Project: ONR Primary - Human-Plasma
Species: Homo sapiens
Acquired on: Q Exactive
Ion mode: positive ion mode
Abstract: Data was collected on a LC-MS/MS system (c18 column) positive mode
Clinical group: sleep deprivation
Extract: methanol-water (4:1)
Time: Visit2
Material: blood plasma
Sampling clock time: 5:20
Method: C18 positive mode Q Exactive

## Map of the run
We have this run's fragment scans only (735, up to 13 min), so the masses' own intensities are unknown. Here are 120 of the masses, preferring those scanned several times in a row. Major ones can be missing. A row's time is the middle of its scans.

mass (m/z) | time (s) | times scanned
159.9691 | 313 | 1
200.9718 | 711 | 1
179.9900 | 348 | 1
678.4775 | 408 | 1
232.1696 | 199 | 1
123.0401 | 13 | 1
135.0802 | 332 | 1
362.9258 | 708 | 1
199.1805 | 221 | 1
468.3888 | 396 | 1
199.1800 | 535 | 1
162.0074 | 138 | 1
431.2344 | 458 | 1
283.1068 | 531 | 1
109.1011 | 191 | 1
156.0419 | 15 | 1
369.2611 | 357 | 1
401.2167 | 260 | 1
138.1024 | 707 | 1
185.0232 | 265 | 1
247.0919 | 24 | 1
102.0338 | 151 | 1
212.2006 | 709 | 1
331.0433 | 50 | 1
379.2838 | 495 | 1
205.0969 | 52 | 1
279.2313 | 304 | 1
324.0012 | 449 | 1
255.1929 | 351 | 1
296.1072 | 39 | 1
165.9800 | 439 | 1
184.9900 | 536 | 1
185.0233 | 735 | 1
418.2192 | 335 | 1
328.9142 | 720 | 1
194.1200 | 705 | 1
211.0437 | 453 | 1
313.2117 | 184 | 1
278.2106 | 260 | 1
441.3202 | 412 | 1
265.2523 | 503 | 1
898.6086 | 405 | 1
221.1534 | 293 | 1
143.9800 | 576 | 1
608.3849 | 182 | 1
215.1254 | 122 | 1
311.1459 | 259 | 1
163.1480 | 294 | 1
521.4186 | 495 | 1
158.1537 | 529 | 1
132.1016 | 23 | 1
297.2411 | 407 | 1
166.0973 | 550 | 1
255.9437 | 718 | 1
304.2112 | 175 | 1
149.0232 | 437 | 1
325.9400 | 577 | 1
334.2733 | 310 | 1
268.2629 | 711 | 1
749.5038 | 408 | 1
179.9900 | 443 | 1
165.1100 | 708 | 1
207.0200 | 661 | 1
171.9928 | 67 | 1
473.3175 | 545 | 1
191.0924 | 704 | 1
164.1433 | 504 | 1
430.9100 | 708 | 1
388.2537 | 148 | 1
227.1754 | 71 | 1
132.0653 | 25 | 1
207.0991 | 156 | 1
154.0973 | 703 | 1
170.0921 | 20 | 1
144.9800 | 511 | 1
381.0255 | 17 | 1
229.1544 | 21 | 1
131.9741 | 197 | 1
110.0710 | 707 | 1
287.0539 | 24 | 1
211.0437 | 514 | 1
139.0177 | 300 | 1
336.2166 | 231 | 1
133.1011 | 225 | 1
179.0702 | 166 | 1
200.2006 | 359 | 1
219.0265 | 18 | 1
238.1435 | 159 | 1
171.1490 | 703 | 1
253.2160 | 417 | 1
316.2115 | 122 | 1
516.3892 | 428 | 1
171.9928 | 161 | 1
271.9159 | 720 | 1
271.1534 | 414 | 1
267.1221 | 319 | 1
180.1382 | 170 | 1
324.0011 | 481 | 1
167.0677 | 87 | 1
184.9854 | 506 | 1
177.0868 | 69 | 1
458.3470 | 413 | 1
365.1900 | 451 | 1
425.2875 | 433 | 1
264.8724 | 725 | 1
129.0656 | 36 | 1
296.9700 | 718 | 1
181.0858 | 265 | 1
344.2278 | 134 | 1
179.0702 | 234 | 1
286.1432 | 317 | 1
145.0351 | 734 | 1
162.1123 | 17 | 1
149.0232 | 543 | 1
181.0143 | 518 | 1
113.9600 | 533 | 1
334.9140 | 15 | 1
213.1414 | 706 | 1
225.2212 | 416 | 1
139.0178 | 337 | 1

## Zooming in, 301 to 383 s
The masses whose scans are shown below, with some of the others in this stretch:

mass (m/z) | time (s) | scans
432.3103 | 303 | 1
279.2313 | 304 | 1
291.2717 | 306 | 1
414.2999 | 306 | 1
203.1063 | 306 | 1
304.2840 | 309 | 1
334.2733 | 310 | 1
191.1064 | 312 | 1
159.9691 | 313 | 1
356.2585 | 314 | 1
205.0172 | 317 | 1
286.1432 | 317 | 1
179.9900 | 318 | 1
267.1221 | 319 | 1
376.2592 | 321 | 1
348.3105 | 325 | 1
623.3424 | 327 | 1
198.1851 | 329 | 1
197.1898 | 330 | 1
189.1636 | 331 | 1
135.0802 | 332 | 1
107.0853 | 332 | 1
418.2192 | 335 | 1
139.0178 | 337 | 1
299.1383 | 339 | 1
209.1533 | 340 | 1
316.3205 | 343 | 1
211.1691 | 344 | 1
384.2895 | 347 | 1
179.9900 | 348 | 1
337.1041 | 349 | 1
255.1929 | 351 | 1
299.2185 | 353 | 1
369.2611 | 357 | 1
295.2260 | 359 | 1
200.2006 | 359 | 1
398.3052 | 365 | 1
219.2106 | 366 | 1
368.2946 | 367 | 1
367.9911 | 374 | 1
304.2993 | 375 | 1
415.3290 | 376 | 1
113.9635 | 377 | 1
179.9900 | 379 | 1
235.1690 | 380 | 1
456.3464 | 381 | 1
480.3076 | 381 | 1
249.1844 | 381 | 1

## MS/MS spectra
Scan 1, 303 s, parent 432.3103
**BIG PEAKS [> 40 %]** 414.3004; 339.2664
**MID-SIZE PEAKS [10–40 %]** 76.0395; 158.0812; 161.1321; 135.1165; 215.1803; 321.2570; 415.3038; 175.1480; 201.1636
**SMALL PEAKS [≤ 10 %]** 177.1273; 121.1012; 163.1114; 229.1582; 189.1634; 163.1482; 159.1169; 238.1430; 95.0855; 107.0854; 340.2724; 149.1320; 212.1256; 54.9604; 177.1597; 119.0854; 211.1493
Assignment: [M+H-H2O]+ of C26H43NO5: Glycoursodeoxycholic acid, CC(CCC(=O)NCC(=O)O)C1CCC2C3C(O)CC4CC(O)CCC4(C)C3CCC12C, or an isomer much like it.
Possible structures (probability): Glycoursodeoxycholic acid, CC(CCC(=O)NCC(=O)O)C1CCC2C3C(O)CC4CC(O)CCC4(C)C3CCC12C as [M+H-H2O]+, p=0.36; CC(CCC(=O)NCC(=O)O)C1CCC2C3CC=C4CC(O)CCC4(C)C3CCC12C as [M+H]+, p=0.09; glycodeoxycholic acid, CC(CCC(=O)NCC(=O)O)C1CCC2C3CCC4CC(O)CCC4(C)C3CC(O)C12C as [M+H-H2O]+, p=0.08; Glycohyodeoxycholic acid, CC(CCC(=O)NCC(=O)O)C1CCC2C3CC(O)C4CC(O)CCC4(C)C3CCC12C as [M+H-H2O]+, p=0.05; something else, p=0.42
Peak formulas, by exact mass: 414.3004 C26H40NO3+; 321.2570 C24H33+; 238.1430 C13H20NO3+; 229.1582 C16H21O+; 215.1803 C16H23+; 201.1636 C15H21+; 189.1634 C14H21+; 177.1273 C12H17O+; 175.1480 C13H19+; 163.1482 C12H19+; 163.1114 C11H15O+; 161.1321 C12H17+; 159.1169 C12H15+; 158.0812 C7H12NO3+; 149.1320 C11H17+; 135.1165 C10H15+; 121.1012 C9H13+; 119.0854 C9H11+; 107.0854 C8H11+; 95.0855 C7H11+; 76.0395 C2H6NO2+

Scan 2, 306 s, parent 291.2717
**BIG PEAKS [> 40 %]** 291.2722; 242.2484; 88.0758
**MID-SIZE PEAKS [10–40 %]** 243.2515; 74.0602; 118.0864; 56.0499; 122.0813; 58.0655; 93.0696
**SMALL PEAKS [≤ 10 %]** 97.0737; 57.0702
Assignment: Ion formula probably C16H36NO3+. The selected precursor is its M+1 isotope peak.

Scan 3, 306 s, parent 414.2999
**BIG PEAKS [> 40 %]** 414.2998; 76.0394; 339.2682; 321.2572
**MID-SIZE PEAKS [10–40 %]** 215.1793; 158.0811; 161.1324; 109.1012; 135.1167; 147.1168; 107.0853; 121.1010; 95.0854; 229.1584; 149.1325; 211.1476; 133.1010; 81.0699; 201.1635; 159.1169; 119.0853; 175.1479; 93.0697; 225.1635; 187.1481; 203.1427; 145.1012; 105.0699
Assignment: Elutes with scan 1, and the two masses fit one molecule, C26H43NO5, as [M+H-H2O]+ there and [M+H-2H2O]+ here. The ion is then C26H40NO3+.
Peak formulas, by exact mass: 414.2998 C26H40NO3+ (precursor); 339.2682 C24H35O+; 321.2572 C24H33+; 229.1584 C16H21O+; 225.1635 C17H21+; 215.1793 C16H23+; 211.1476 C16H19+; 203.1427 C14H19O+; 201.1635 C15H21+; 187.1481 C14H19+; 175.1479 C13H19+; 161.1324 C12H17+; 159.1169 C12H15+; 158.0811 C7H12NO3+; 149.1325 C11H17+; 147.1168 C11H15+; 145.1012 C11H13+; 135.1167 C10H15+; 133.1010 C10H13+; 121.1010 C9H13+; 119.0853 C9H11+; 109.1012 C8H13+; 107.0853 C8H11+; 105.0699 C8H9+; 95.0854 C7H11+; 93.0697 C7H9+; 81.0699 C6H9+; 76.0394 C2H6NO2+

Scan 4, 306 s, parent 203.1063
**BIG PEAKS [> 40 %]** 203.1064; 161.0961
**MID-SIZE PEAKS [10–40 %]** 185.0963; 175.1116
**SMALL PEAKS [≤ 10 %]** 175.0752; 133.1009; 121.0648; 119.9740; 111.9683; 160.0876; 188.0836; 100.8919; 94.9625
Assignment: Ion formula C13H15O2+; adduct and structure open.
Peak formulas, by exact mass: 203.1064 C13H15O2+ (precursor); 185.0963 C13H13O+; 175.1116 C12H15O+; 175.0752 C11H11O2+; 161.0961 C11H13O+; 133.1009 C10H13+; 121.0648 C8H9O+

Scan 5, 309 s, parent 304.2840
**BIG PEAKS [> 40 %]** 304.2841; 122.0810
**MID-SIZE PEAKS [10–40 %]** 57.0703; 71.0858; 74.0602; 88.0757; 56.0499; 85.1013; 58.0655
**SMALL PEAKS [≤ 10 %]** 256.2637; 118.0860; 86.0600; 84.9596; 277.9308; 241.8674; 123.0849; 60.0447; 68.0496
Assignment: Ion formula C17H38NO3+; adduct and structure open. Likely class: Organonitrogen compounds.
Peak formulas, by exact mass: 304.2841 C17H38NO3+ (precursor); 256.2637 C16H34NO+; 122.0810 C4H12NO3+; 118.0860 C5H12NO2+; 88.0757 C4H10NO+; 86.0600 C4H8NO+; 85.1013 C6H13+; 74.0602 C3H8NO+; 71.0858 C5H11+; 58.0655 C3H8N+; 57.0703 C4H9+; 56.0499 C3H6N+

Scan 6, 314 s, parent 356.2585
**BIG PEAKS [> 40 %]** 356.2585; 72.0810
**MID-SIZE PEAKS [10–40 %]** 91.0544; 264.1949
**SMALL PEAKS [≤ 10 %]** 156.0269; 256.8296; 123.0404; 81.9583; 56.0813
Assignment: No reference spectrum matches. Formula candidates: C23H34NO2+ 0.68. If right, neutral C23H33NO2, [M+H]+. Assuming C23H34NO2+: assigned ions: 264.1949 C16H26NO2+, 91.0544 C7H7+, 72.0810 C4H10N+.

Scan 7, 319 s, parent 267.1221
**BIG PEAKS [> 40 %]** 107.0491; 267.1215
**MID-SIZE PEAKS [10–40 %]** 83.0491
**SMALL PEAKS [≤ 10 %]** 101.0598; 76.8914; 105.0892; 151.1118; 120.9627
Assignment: Ion formula C14H19O5+; adduct and structure open.
Peak formulas, by exact mass: 267.1215 C14H19O5+ (precursor); 151.1118 C10H15O+; 107.0491 C7H7O+; 101.0598 C5H9O2+; 83.0491 C5H7O+

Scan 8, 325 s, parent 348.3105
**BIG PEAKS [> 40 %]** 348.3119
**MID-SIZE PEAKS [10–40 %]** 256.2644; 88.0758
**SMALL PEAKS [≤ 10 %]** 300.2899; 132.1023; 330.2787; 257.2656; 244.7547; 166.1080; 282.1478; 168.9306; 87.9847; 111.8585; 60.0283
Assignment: Ion formula probably C19H42NO4+.

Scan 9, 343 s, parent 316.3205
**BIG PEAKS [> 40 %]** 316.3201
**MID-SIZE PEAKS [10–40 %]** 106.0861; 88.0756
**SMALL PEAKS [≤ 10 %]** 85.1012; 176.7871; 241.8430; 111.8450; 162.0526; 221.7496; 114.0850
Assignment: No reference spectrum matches. Formula candidates: C19H42NO2+ 0.45. Small ions: 106.0861 C4H12NO2+, 88.0756 C4H10NO+, 85.1012 C6H13+.

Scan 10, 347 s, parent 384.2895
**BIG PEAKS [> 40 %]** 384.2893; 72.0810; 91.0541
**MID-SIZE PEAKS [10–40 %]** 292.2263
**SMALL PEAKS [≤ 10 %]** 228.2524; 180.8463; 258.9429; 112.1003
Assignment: Ion formula C25H38NO2+; adduct and structure open.
Peak formulas, by exact mass: 384.2893 C25H38NO2+ (precursor); 292.2263 C18H30NO2+; 91.0541 C7H7+; 72.0810 C4H10N+

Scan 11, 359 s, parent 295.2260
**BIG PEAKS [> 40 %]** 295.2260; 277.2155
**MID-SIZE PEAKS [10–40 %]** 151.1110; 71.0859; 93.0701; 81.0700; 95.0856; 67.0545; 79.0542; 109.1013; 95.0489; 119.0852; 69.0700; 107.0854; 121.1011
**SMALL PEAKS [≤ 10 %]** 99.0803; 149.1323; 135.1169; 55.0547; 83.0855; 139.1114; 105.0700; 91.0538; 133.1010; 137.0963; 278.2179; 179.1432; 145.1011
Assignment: Ion C18H31O3+, likely [M+H]+ of C18H30O3; structure open.
Peak formulas, by exact mass: 295.2260 C18H31O3+ (precursor); 277.2155 C18H29O2+; 179.1432 C12H19O+; 151.1110 C10H15O+; 149.1323 C11H17+; 145.1011 C11H13+; 139.1114 C9H15O+; 137.0963 C9H13O+; 135.1169 C10H15+; 133.1010 C10H13+; 121.1011 C9H13+; 119.0852 C9H11+; 109.1013 C8H13+; 107.0854 C8H11+; 105.0700 C8H9+; 99.0803 C6H11O+; 95.0856 C7H11+; 95.0489 C6H7O+; 93.0701 C7H9+; 91.0538 C7H7+; 83.0855 C6H11+; 81.0700 C6H9+; 79.0542 C6H7+; 71.0859 C5H11+; 69.0700 C5H9+; 67.0545 C5H7+; 55.0547 C4H7+

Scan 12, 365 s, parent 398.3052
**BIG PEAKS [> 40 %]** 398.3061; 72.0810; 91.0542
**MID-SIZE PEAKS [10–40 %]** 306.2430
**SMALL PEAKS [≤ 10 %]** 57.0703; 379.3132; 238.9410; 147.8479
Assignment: Tentatively CC(C)CC(C)(C)c1ccc(OCCOCC[N+](C)(C)Cc2ccccc2)cc1 or a related isomer (C26H40NO2, [M]+).
Possible structures for C26H40NO2 [M]+ (probability): CC(C)CC(C)(C)c1ccc(OCCOCC[N+](C)(C)Cc2ccccc2)cc1, p=0.34; CC(CC(C)(C)C)c1ccc(OCCOCC[N+](C)(C)Cc2ccccc2)cc1, p=0.11; CC(C)(C)C(C)(C)c1ccc(OCCOCC[N+](C)(C)Cc2ccccc2)cc1, p=0.11; something else, p=0.44
Peak formulas, by exact mass: 398.3061 C26H40NO2+ (precursor); 306.2430 C19H32NO2+; 91.0542 C7H7+; 72.0810 C4H10N+; 57.0703 C4H9+

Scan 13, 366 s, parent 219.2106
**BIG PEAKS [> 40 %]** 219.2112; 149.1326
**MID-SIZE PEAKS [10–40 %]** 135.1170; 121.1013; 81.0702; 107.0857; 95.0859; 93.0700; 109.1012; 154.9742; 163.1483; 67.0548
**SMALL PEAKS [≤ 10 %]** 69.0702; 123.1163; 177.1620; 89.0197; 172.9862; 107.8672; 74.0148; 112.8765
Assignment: Ion formula C16H27+; adduct and structure open.
Peak formulas, by exact mass: 219.2112 C16H27+ (precursor); 163.1483 C12H19+; 149.1326 C11H17+; 135.1170 C10H15+; 123.1163 C9H15+; 121.1013 C9H13+; 109.1012 C8H13+; 107.0857 C8H11+; 95.0859 C7H11+; 93.0700 C7H9+; 81.0702 C6H9+; 69.0702 C5H9+; 67.0548 C5H7+

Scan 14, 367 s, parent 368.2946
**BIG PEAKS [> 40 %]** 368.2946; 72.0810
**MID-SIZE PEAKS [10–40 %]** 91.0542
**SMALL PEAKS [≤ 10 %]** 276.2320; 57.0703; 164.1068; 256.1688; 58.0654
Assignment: Ion C25H38NO+, likely [M]+ of C25H38NO; structure open.
Possible structures for C25H38NO [M]+ (probability): CC(C)(C)CC(C)(C)c1ccc(OCC[N+](C)(C)Cc2ccccc2)cc1, p=0.49; something else, p=0.51
Peak formulas, by exact mass: 368.2946 C25H38NO+ (precursor); 276.2320 C18H30NO+; 256.1688 C17H22NO+; 164.1068 C10H14NO+; 91.0542 C7H7+; 72.0810 C4H10N+; 57.0703 C4H9+

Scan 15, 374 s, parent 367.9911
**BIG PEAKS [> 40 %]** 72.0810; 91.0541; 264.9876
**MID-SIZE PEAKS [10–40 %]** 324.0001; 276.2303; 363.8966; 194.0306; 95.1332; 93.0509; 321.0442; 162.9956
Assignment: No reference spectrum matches. No formula scored well. Small ions: 91.0541 C7H7+, 72.0810 C4H10N+. Possible markers: 91.0541 (benzyl or tropylium).

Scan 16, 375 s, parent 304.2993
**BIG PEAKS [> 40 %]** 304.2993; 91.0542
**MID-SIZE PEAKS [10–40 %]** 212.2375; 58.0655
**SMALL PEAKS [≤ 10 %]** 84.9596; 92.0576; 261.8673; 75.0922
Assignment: Ion formula C21H38N+; adduct and structure open. Likely class: Benzene and substituted derivatives.
Peak formulas, by exact mass: 304.2993 C21H38N+ (precursor); 212.2375 C14H30N+; 91.0542 C7H7+; 58.0655 C3H8N+

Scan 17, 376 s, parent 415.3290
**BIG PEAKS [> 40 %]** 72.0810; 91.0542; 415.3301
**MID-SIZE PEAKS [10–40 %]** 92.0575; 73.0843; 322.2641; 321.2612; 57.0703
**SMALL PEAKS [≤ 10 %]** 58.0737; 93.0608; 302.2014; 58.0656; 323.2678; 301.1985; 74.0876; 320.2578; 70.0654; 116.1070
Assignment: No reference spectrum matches. No formula scored well. Small ions: 91.0542 C7H7+, 72.0810 C4H10N+, 57.0703 C4H9+. Possible markers: 91.0542 (benzyl or tropylium).

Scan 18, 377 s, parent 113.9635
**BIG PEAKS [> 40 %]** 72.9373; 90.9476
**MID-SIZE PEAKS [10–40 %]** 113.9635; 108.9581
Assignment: Reads as iron adduct ion (FeC2H4NO+).

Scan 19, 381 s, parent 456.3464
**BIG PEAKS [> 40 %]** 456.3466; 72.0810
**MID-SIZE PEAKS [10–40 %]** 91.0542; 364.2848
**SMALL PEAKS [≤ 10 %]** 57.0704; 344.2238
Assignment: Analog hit: UNII-NJX1653L36 | Cc1cc(C(C)(C)CC(C)(C)C)ccc1OCCOCC[N+](C)(C)Cc1ccccc1 | [M]+ | delta +30.0106 | +CH2O. (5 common, 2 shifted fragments) That gives C29H46NO3+. The link is tentative.
Peak formulas, by exact mass: 456.3466 C29H46NO3+ (precursor); 364.2848 C22H38NO3+; 91.0542 C7H7+; 72.0810 C4H10N+; 57.0704 C4H9+

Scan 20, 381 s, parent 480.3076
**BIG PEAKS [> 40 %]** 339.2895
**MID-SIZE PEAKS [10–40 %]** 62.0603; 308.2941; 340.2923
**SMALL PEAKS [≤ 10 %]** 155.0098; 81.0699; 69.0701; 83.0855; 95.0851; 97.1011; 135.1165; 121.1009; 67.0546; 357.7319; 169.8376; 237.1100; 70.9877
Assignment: LPE 18:1, C23H46NO7P, [M+H]+; lysophosphatidylethanolamine by its class-specific fragments.
Peak formulas, by exact mass: 339.2895 C21H39O3+; 308.2941 C20H38NO+; 155.0098 C3H8O5P+; 135.1165 C10H15+; 121.1009 C9H13+; 97.1011 C7H13+; 95.0851 C7H11+; 83.0855 C6H11+; 81.0699 C6H9+; 69.0701 C5H9+; 67.0546 C5H7+; 62.0603 C2H8NO+

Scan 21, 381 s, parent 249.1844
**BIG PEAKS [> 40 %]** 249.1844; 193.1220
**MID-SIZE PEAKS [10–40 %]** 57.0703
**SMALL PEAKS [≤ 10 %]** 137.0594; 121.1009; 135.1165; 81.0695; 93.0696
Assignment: Ion formula C16H25O2+; adduct and structure open.
Peak formulas, by exact mass: 249.1844 C16H25O2+ (precursor); 193.1220 C12H17O2+; 137.0594 C8H9O2+; 121.1009 C9H13+; 57.0703 C4H9+

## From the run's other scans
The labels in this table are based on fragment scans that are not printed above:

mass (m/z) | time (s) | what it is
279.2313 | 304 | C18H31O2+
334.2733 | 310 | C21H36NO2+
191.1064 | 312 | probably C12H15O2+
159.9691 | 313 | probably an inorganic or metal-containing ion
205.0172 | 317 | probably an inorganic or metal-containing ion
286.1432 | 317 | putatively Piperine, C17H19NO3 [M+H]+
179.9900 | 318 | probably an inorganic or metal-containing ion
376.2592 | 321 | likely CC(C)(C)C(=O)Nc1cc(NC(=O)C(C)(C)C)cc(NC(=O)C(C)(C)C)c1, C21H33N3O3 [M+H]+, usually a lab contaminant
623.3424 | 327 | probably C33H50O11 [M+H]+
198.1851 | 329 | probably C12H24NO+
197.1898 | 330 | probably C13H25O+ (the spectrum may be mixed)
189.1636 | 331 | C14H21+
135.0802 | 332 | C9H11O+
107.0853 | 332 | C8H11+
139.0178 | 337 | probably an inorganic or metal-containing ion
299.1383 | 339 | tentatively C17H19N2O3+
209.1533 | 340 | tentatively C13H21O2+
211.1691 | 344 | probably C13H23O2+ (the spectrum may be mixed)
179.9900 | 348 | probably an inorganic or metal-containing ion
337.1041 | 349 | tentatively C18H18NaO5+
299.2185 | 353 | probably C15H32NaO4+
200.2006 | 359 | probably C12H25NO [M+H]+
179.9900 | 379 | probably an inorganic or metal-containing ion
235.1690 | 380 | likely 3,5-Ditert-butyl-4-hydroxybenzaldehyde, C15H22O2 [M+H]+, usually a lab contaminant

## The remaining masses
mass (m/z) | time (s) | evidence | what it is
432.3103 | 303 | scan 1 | Glycoursodeoxycholic acid or an isomer, C26H43NO5 [M+H-H2O]+
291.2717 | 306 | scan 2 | perhaps an isotope peak of C16H36NO3+
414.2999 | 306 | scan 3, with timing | probably [M+H-2H2O]+ of the molecule that gives 432.3103 (Glycoursodeoxycholic acid or an isomer)
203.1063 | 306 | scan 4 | C13H15O2+
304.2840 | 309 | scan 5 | C17H38NO3+
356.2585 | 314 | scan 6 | unknown
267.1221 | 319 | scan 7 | C14H19O5+
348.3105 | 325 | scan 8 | tentatively C19H42NO4+
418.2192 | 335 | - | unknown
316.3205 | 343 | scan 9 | unknown
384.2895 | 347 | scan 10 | C25H38NO2+
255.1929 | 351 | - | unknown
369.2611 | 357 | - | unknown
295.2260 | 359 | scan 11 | probably C18H30O3 [M+H]+
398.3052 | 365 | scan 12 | tentatively CC(C)CC(C)(C)c1ccc(OCCOCC[N+](C)(C)Cc2ccccc2)cc1 or an isomer, C26H40NO2 [M]+, usually a lab contaminant
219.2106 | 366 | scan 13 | C16H27+
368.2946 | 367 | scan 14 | probably C25H38NO [M]+
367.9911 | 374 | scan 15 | unknown
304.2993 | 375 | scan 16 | C21H38N+
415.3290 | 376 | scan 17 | unknown
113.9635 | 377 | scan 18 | probably an iron adduct ion
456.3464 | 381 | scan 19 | C29H46NO3+
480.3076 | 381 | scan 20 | LPE 18:1, C23H46NO7P [M+H]+
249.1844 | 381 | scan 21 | C16H25O2+

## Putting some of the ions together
- At 303 s, 2 masses probably come from one molecule, Glycoursodeoxycholic acid or an isomer (C26H43NO5): 432.3103 [M+H-H2O]+ and 414.2999 [M+H-2H2O]+.